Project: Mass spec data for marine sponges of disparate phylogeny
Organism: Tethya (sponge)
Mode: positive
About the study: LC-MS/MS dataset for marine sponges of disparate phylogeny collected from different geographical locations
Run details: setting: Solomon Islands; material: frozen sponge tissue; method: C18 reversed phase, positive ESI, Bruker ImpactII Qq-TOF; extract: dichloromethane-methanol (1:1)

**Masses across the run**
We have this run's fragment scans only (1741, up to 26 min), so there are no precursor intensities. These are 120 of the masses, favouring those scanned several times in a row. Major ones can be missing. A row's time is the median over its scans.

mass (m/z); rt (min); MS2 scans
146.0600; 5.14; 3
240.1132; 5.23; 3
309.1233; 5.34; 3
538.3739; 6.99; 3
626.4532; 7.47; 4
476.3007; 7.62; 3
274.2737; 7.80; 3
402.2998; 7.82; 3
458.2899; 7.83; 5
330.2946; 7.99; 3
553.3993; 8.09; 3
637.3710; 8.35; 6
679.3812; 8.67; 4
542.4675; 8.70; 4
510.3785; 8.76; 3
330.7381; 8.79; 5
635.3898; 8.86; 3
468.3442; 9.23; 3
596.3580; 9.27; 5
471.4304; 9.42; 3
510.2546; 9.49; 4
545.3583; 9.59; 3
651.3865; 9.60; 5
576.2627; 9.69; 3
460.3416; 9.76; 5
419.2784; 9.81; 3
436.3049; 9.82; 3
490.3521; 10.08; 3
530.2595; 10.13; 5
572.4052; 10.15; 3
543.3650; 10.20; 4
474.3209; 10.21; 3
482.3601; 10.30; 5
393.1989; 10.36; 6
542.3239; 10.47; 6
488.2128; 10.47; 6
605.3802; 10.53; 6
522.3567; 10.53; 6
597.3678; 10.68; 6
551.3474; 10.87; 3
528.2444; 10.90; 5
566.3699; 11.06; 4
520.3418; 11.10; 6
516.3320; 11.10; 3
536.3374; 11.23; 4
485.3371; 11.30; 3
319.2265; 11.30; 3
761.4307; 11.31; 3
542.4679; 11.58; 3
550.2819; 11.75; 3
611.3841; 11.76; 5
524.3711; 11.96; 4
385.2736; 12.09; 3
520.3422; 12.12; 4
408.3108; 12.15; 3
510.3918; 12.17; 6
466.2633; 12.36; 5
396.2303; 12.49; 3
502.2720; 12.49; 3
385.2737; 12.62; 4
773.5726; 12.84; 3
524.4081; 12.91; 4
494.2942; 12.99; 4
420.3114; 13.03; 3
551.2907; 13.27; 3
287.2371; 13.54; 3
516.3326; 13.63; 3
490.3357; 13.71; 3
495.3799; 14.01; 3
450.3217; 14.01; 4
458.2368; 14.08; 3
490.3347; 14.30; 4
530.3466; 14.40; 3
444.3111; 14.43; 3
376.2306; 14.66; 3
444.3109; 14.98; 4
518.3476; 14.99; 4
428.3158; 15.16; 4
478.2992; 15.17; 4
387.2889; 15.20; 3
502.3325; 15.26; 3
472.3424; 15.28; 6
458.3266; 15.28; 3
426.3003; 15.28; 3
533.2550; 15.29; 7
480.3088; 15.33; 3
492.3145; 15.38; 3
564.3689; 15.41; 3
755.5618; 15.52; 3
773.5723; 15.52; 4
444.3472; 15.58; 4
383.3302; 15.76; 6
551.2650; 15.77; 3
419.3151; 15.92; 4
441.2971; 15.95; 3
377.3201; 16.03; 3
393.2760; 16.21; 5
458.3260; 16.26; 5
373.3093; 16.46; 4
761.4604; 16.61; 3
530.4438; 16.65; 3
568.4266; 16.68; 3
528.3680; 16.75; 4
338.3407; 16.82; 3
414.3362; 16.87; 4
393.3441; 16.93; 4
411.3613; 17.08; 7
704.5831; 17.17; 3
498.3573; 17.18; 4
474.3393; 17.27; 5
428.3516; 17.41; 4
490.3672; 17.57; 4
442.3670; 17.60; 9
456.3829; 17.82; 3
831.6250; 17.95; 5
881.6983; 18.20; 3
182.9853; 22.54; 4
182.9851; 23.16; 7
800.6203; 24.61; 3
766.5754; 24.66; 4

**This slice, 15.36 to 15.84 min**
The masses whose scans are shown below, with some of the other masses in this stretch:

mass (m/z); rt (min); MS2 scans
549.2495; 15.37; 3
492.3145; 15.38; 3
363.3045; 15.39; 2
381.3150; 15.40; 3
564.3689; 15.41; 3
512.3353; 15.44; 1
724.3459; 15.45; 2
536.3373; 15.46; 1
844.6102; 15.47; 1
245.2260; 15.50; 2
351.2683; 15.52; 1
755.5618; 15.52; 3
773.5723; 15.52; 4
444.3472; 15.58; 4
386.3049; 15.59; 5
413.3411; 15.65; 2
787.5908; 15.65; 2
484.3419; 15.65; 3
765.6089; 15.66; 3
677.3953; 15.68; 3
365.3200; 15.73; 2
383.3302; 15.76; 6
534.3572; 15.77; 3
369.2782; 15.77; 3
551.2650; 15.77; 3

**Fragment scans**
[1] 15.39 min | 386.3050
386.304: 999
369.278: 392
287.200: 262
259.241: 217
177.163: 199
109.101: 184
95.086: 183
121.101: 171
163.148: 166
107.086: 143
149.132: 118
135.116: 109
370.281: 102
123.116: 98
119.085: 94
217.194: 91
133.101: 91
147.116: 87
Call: Ion formula probably C25H40NO2+. Confidence 0.89.
Fragment ions: m/z 386.304 precursor; m/z 369.278 C25H37O2+ (loss of NH3); m/z 287.200 C19H27O2+ (loss of C6H13N); m/z 259.241 C19H31+; m/z 217.194 C16H25+; m/z 177.163 C13H21+; m/z 163.148 C12H19+; m/z 149.132 C11H17+; m/z 147.116 C11H15+; m/z 133.101 C10H13+; m/z 119.085 C9H11+; m/z 109.101 C8H13+; m/z 107.086 C8H11+; m/z 95.086 C7H11+

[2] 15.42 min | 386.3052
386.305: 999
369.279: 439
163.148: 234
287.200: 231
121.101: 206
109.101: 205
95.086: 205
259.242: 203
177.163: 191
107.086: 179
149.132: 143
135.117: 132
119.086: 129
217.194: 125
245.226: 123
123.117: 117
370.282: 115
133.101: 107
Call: The ion is C25H40NO2+. Confidence 0.99.
Fragment ions: m/z 386.305 precursor; m/z 369.279 C25H37O2+ (loss of NH3); m/z 287.200 C19H27O2+ (loss of C6H13N); m/z 259.242 C19H31+; m/z 245.226 C18H29+; m/z 217.194 C16H25+; m/z 177.163 C13H21+; m/z 163.148 C12H19+; m/z 149.132 C11H17+; m/z 133.101 C10H13+; m/z 119.086 C9H11+; m/z 109.101 C8H13+; m/z 107.086 C8H11+; m/z 95.086 C7H11+

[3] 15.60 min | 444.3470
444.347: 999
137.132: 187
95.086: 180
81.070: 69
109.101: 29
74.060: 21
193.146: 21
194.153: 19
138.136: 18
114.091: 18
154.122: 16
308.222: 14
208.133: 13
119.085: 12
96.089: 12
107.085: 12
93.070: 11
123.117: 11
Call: Likely formula C28H45NO3 ([M+H]+, ion C28H46NO3+). Confidence 0.94.
Fragment ions: m/z 444.347 precursor; m/z 308.222 C18H30NO3+; m/z 208.133 C12H18NO2+; m/z 194.153 C12H20NO+; m/z 154.122 C9H16NO+; m/z 119.085 C9H11+; m/z 114.091 C6H12NO+; m/z 109.101 C8H13+; m/z 107.085 C8H11+; m/z 95.086 C7H11+; m/z 93.070 C7H9+; m/z 81.070 C6H9+; m/z 74.060 C3H8NO+

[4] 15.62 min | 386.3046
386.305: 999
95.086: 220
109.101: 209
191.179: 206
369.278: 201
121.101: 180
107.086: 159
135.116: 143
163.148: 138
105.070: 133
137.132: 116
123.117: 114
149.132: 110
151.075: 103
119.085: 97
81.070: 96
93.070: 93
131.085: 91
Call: The ion is C25H40NO2+. Confidence 0.99.
Fragment ions: m/z 386.305 precursor; m/z 369.278 C25H37O2+ (loss of NH3); m/z 191.179 C14H23+; m/z 163.148 C12H19+; m/z 151.075 C9H11O2+; m/z 149.132 C11H17+; m/z 131.085 C10H11+; m/z 119.085 C9H11+; m/z 109.101 C8H13+; m/z 107.086 C8H11+; m/z 105.070 C8H9+; m/z 95.086 C7H11+; m/z 93.070 C7H9+; m/z 81.070 C6H9+

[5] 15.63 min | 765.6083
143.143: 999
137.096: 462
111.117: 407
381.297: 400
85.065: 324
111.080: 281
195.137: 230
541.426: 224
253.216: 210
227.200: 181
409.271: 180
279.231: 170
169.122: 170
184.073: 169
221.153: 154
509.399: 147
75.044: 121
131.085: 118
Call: Fragments with one fitting formula: 131.085 C10H11+, 111.117 C8H15+, 75.044 C3H7O2+. No confident formula. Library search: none.

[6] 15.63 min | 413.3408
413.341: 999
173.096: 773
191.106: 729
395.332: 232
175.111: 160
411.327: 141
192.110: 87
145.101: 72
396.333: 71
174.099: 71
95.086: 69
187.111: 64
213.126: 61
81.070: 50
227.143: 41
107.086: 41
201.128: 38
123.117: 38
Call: Likely formula C28H44O2 ([M+H]+, ion C28H45O2+). Confidence 0.98. Class: Steroids and steroid derivatives.
Fragment ions: m/z 413.341 precursor; m/z 395.332 C28H43O+ (loss of H2O); m/z 227.143 C16H19O+; m/z 213.126 C15H17O+; m/z 201.128 C14H17O+; m/z 191.106 C12H15O2+; m/z 187.111 C13H15O+; m/z 175.111 C12H15O+; m/z 173.096 C12H13O+; m/z 145.101 C11H13+; m/z 107.086 C8H11+; m/z 95.086 C7H11+; m/z 81.070 C6H9+
Possible structures for C28H44O2 [M+H]+ (probability): CC(C)C(C)CCC(C)C1CCC2C3=C(CCC21C)C1(C)CCC(O)CC1=CC3=O (in silico): 20%; other: 80%

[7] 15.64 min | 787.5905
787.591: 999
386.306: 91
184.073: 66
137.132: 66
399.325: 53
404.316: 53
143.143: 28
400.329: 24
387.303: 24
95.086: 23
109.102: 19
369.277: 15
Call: Fragments with one fitting formula: 109.102 C8H13+, 95.086 C7H11+. No confident formula. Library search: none.

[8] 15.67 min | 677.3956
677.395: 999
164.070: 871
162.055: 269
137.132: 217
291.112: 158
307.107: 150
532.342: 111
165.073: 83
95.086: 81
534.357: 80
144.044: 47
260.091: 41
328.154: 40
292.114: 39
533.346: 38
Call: Fragments with one fitting formula: 95.086 C7H11+. No confident formula. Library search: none.

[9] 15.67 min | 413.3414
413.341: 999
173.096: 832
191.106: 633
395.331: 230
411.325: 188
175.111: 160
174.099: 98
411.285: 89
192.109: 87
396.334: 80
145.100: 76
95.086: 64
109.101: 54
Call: Likely formula C28H44O2 ([M+H]+, ion C28H45O2+). Confidence 0.98. Class: Steroids and steroid derivatives.
Fragment ions: m/z 413.341 precursor; m/z 395.331 C28H43O+ (loss of H2O); m/z 191.106 C12H15O2+; m/z 175.111 C12H15O+; m/z 173.096 C12H13O+; m/z 145.100 C11H13+; m/z 109.101 C8H13+; m/z 95.086 C7H11+
Possible structures for C28H44O2 [M+H]+ (probability): CC(C)C(C)CCC(C)C1CCC2C3=C(CCC21C)C1(C)CCC(O)CC1=CC3=O (in silico): 20%; other: 80%

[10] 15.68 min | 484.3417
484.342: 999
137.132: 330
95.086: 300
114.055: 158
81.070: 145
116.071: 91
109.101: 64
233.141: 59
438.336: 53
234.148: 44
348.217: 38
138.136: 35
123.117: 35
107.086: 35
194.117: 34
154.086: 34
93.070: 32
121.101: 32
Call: Likely formula C30H45NO4 ([M+H]+, ion C30H46NO4+). Confidence 0.86. Class: Prenol lipids.
Fragment ions: m/z 484.342 precursor; m/z 438.336 C29H44NO2+ (loss of CH2O2); m/z 348.217 C20H30NO4+; m/z 234.148 C14H20NO2+; m/z 194.117 C11H16NO2+; m/z 154.086 C8H12NO2+; m/z 116.071 C5H10NO2+; m/z 114.055 C5H8NO2+; m/z 109.101 C8H13+; m/z 107.086 C8H11+; m/z 95.086 C7H11+; m/z 93.070 C7H9+; m/z 81.070 C6H9+

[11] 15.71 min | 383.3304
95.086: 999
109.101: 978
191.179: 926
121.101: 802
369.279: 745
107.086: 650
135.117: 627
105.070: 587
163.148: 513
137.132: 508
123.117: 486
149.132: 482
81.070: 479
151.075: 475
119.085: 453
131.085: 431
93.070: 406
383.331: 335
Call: The ion is C27H43O+. Confidence 0.97.
Fragment ions: m/z 383.331 precursor; m/z 191.179 C14H23+; m/z 163.148 C12H19+; m/z 149.132 C11H17+; m/z 131.085 C10H11+; m/z 119.085 C9H11+; m/z 109.101 C8H13+; m/z 107.086 C8H11+; m/z 105.070 C8H9+; m/z 95.086 C7H11+; m/z 93.070 C7H9+; m/z 81.070 C6H9+

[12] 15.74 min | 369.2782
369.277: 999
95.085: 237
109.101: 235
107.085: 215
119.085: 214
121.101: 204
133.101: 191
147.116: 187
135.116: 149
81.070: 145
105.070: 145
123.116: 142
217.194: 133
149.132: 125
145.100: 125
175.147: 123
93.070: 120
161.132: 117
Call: The ion is C25H37O2+. Confidence 1.00.
Fragment ions: m/z 369.277 precursor; m/z 217.194 C16H25+; m/z 175.147 C13H19+; m/z 161.132 C12H17+; m/z 149.132 C11H17+; m/z 147.116 C11H15+; m/z 145.100 C11H13+; m/z 133.101 C10H13+; m/z 119.085 C9H11+; m/z 109.101 C8H13+; m/z 107.085 C8H11+; m/z 105.070 C8H9+; m/z 95.085 C7H11+; m/z 93.070 C7H9+; m/z 81.070 C6H9+

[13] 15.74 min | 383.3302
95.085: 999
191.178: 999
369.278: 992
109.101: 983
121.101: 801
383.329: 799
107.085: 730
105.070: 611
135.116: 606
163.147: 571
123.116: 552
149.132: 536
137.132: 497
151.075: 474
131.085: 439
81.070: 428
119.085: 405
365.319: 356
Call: The ion is C27H43O+. Confidence 0.99.
Fragment ions: m/z 383.329 precursor; m/z 365.319 C27H41+ (loss of H2O); m/z 191.178 C14H23+; m/z 163.147 C12H19+; m/z 149.132 C11H17+; m/z 131.085 C10H11+; m/z 119.085 C9H11+; m/z 109.101 C8H13+; m/z 107.085 C8H11+; m/z 105.070 C8H9+; m/z 95.085 C7H11+; m/z 81.070 C6H9+
Possible structures for C27H44O2 [M+H-H2O]+ (probability): CC1(C)C(O)CCC2(C)C1CCC1(C)C2CCC2C3CCCC3(C=O)CCC21C: 6%; CC(=O)OC1CCC2(C)C3=C(CCC2C1(C)C)C1(C)CCC(C(C)C)C1(C)CC3: 4%; other: 90%

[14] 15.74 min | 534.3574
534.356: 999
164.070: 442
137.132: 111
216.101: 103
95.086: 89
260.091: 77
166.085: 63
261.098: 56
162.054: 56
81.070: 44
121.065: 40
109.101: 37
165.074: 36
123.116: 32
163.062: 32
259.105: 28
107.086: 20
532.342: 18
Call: Candidate ion formulas, none certain: C34H48NO4+ 0.51; C27H53NO7P+ 0.18. Assuming C34H48NO4+: assigned product ions: 260.091 C14H14NO4+, 216.101 C13H14NO2+, 166.085 C9H12NO2+, 164.070 C9H10NO2+, 162.054 C9H8NO2+, 121.065 C8H9O+, 109.101 C8H13+, 107.086 C8H11+, 95.086 C7H11+, 81.070 C6H9+. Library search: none.

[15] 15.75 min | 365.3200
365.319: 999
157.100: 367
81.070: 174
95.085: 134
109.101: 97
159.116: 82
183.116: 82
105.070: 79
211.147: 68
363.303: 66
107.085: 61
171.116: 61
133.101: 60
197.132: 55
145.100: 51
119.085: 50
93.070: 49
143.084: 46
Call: Likely formula C27H44O2 ([M+H-2H2O]+, ion C27H41+). Confidence 0.79.
Fragment ions: m/z 365.319 precursor; m/z 211.147 C16H19+; m/z 197.132 C15H17+; m/z 183.116 C14H15+; m/z 171.116 C13H15+; m/z 159.116 C12H15+; m/z 157.100 C12H13+; m/z 145.100 C11H13+; m/z 133.101 C10H13+; m/z 119.085 C9H11+; m/z 109.101 C8H13+; m/z 107.085 C8H11+; m/z 105.070 C8H9+; m/z 95.085 C7H11+; m/z 93.070 C7H9+; m/z 81.070 C6H9+

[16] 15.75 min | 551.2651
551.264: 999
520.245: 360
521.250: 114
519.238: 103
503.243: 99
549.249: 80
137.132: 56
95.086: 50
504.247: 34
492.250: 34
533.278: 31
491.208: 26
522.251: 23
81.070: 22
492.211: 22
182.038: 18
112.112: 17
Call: Precursor loses CH4O to 519.238. Fragments with one fitting formula: 95.086 C7H11+, 81.070 C6H9+. No confident formula. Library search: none.

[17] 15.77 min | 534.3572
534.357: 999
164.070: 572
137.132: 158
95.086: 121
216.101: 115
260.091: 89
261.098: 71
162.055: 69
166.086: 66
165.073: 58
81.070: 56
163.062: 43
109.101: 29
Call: Fragments with one fitting formula: 109.101 C8H13+, 95.086 C7H11+, 81.070 C6H9+. No confident formula. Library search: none.

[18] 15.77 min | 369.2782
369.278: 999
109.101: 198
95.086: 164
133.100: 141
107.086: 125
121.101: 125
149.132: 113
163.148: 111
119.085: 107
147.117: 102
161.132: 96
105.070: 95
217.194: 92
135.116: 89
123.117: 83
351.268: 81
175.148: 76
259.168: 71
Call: The ion is C25H37O2+. Confidence 1.00.
Fragment ions: m/z 369.278 precursor; m/z 351.268 C25H35O+ (loss of H2O); m/z 259.168 C17H23O2+; m/z 217.194 C16H25+; m/z 175.148 C13H19+; m/z 163.148 C12H19+; m/z 161.132 C12H17+; m/z 149.132 C11H17+; m/z 147.117 C11H15+; m/z 133.100 C10H13+; m/z 119.085 C9H11+; m/z 109.101 C8H13+; m/z 107.086 C8H11+; m/z 105.070 C8H9+; m/z 95.086 C7H11+

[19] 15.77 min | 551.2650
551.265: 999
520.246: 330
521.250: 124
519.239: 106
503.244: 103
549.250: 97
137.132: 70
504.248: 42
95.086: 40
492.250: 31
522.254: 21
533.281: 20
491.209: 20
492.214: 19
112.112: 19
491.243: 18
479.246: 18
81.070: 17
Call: Precursor loses CH4O to 519.239. Fragments with one fitting formula: 112.112 C7H14N+, 95.086 C7H11+, 81.070 C6H9+. Candidate ion formulas, none certain: C32H39O8+ 0.37. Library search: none.

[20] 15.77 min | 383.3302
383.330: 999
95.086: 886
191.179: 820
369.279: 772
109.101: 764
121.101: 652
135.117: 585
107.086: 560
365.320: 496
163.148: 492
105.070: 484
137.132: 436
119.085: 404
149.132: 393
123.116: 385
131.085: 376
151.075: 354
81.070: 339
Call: Elutes with scan 15, and the two masses fit one molecule, C27H44O2, as [M+H-2H2O]+ there and [M+H-H2O]+ here. That would make the ion C27H43O+.
Fragment ions: m/z 383.330 precursor; m/z 365.320 C27H41+ (loss of H2O); m/z 191.179 C14H23+; m/z 163.148 C12H19+; m/z 149.132 C11H17+; m/z 131.085 C10H11+; m/z 119.085 C9H11+; m/z 109.101 C8H13+; m/z 107.086 C8H11+; m/z 105.070 C8H9+; m/z 95.086 C7H11+; m/z 81.070 C6H9+
Possible structures for C27H44O2 [M+H-H2O]+ (probability): CC1(C)C(O)CCC2(C)C1CCC1(C)C2CCC2C3CCCC3(C=O)CCC21C: 6%; alfacalcidol, C=C1C(=CC=C2CCCC3(C)C2CCC3C(C)CCCC(C)C)CC(O)CC1O: 4%; other: 90%

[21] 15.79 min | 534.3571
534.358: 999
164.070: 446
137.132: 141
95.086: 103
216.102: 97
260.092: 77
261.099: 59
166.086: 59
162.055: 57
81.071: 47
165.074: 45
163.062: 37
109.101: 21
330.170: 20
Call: Fragments with one fitting formula: 95.086 C7H11+, 81.071 C6H9+. No confident formula. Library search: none.

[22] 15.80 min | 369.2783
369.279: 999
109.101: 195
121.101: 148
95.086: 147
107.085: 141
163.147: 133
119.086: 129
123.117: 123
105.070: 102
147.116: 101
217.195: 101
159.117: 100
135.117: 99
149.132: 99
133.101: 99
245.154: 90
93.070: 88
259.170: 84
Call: The ion is C25H37O2+. Confidence 1.00.
Fragment ions: m/z 369.279 precursor; m/z 259.170 C17H23O2+; m/z 245.154 C16H21O2+; m/z 217.195 C16H25+; m/z 163.147 C12H19+; m/z 159.117 C12H15+; m/z 149.132 C11H17+; m/z 147.116 C11H15+; m/z 133.101 C10H13+; m/z 119.086 C9H11+; m/z 109.101 C8H13+; m/z 107.085 C8H11+; m/z 105.070 C8H9+; m/z 95.086 C7H11+; m/z 93.070 C7H9+

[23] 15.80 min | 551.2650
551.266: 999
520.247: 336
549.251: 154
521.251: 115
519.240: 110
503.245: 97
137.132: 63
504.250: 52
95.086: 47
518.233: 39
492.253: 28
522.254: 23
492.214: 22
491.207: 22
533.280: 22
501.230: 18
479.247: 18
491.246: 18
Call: Precursor loses CH4O to 519.240. Fragments with one fitting formula: 95.086 C7H11+. No confident formula. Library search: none.

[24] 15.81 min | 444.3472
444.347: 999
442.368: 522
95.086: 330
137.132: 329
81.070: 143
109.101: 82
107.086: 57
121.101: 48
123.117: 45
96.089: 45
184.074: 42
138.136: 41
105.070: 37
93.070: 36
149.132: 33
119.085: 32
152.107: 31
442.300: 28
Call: Ion formula probably C28H46NO3+. A better scan would help confirm this. Confidence 0.83.
Fragment ions: m/z 444.347 precursor; m/z 152.107 C9H14NO+; m/z 149.132 C11H17+; m/z 119.085 C9H11+; m/z 109.101 C8H13+; m/z 107.086 C8H11+; m/z 105.070 C8H9+; m/z 95.086 C7H11+; m/z 93.070 C7H9+; m/z 81.070 C6H9+

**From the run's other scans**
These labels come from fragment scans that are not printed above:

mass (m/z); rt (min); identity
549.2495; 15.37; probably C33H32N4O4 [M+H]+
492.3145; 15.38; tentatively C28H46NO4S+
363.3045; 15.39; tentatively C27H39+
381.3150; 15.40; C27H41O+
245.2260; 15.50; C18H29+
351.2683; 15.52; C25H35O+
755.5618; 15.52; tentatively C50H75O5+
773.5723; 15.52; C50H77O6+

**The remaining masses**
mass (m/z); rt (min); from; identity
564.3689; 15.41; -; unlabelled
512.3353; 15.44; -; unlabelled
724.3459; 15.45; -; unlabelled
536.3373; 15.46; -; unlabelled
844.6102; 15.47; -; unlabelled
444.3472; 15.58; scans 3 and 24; probably C28H45NO3 [M+H]+
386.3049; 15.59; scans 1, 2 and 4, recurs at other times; tentatively C25H40NO2+ (perhaps background, or a peak's tail)
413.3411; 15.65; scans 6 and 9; probably C28H44O2 [M+H]+
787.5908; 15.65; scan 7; unlabelled
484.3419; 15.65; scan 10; probably C30H45NO4 [M+H]+
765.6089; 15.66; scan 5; unlabelled
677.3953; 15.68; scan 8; unlabelled
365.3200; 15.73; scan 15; probably C27H44O2 [M+H-2H2O]+
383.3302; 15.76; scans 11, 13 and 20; C27H43O+
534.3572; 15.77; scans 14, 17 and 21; unlabelled
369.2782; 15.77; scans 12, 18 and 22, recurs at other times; C25H37O2+ (perhaps background, or a peak's tail)
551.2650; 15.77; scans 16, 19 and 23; unlabelled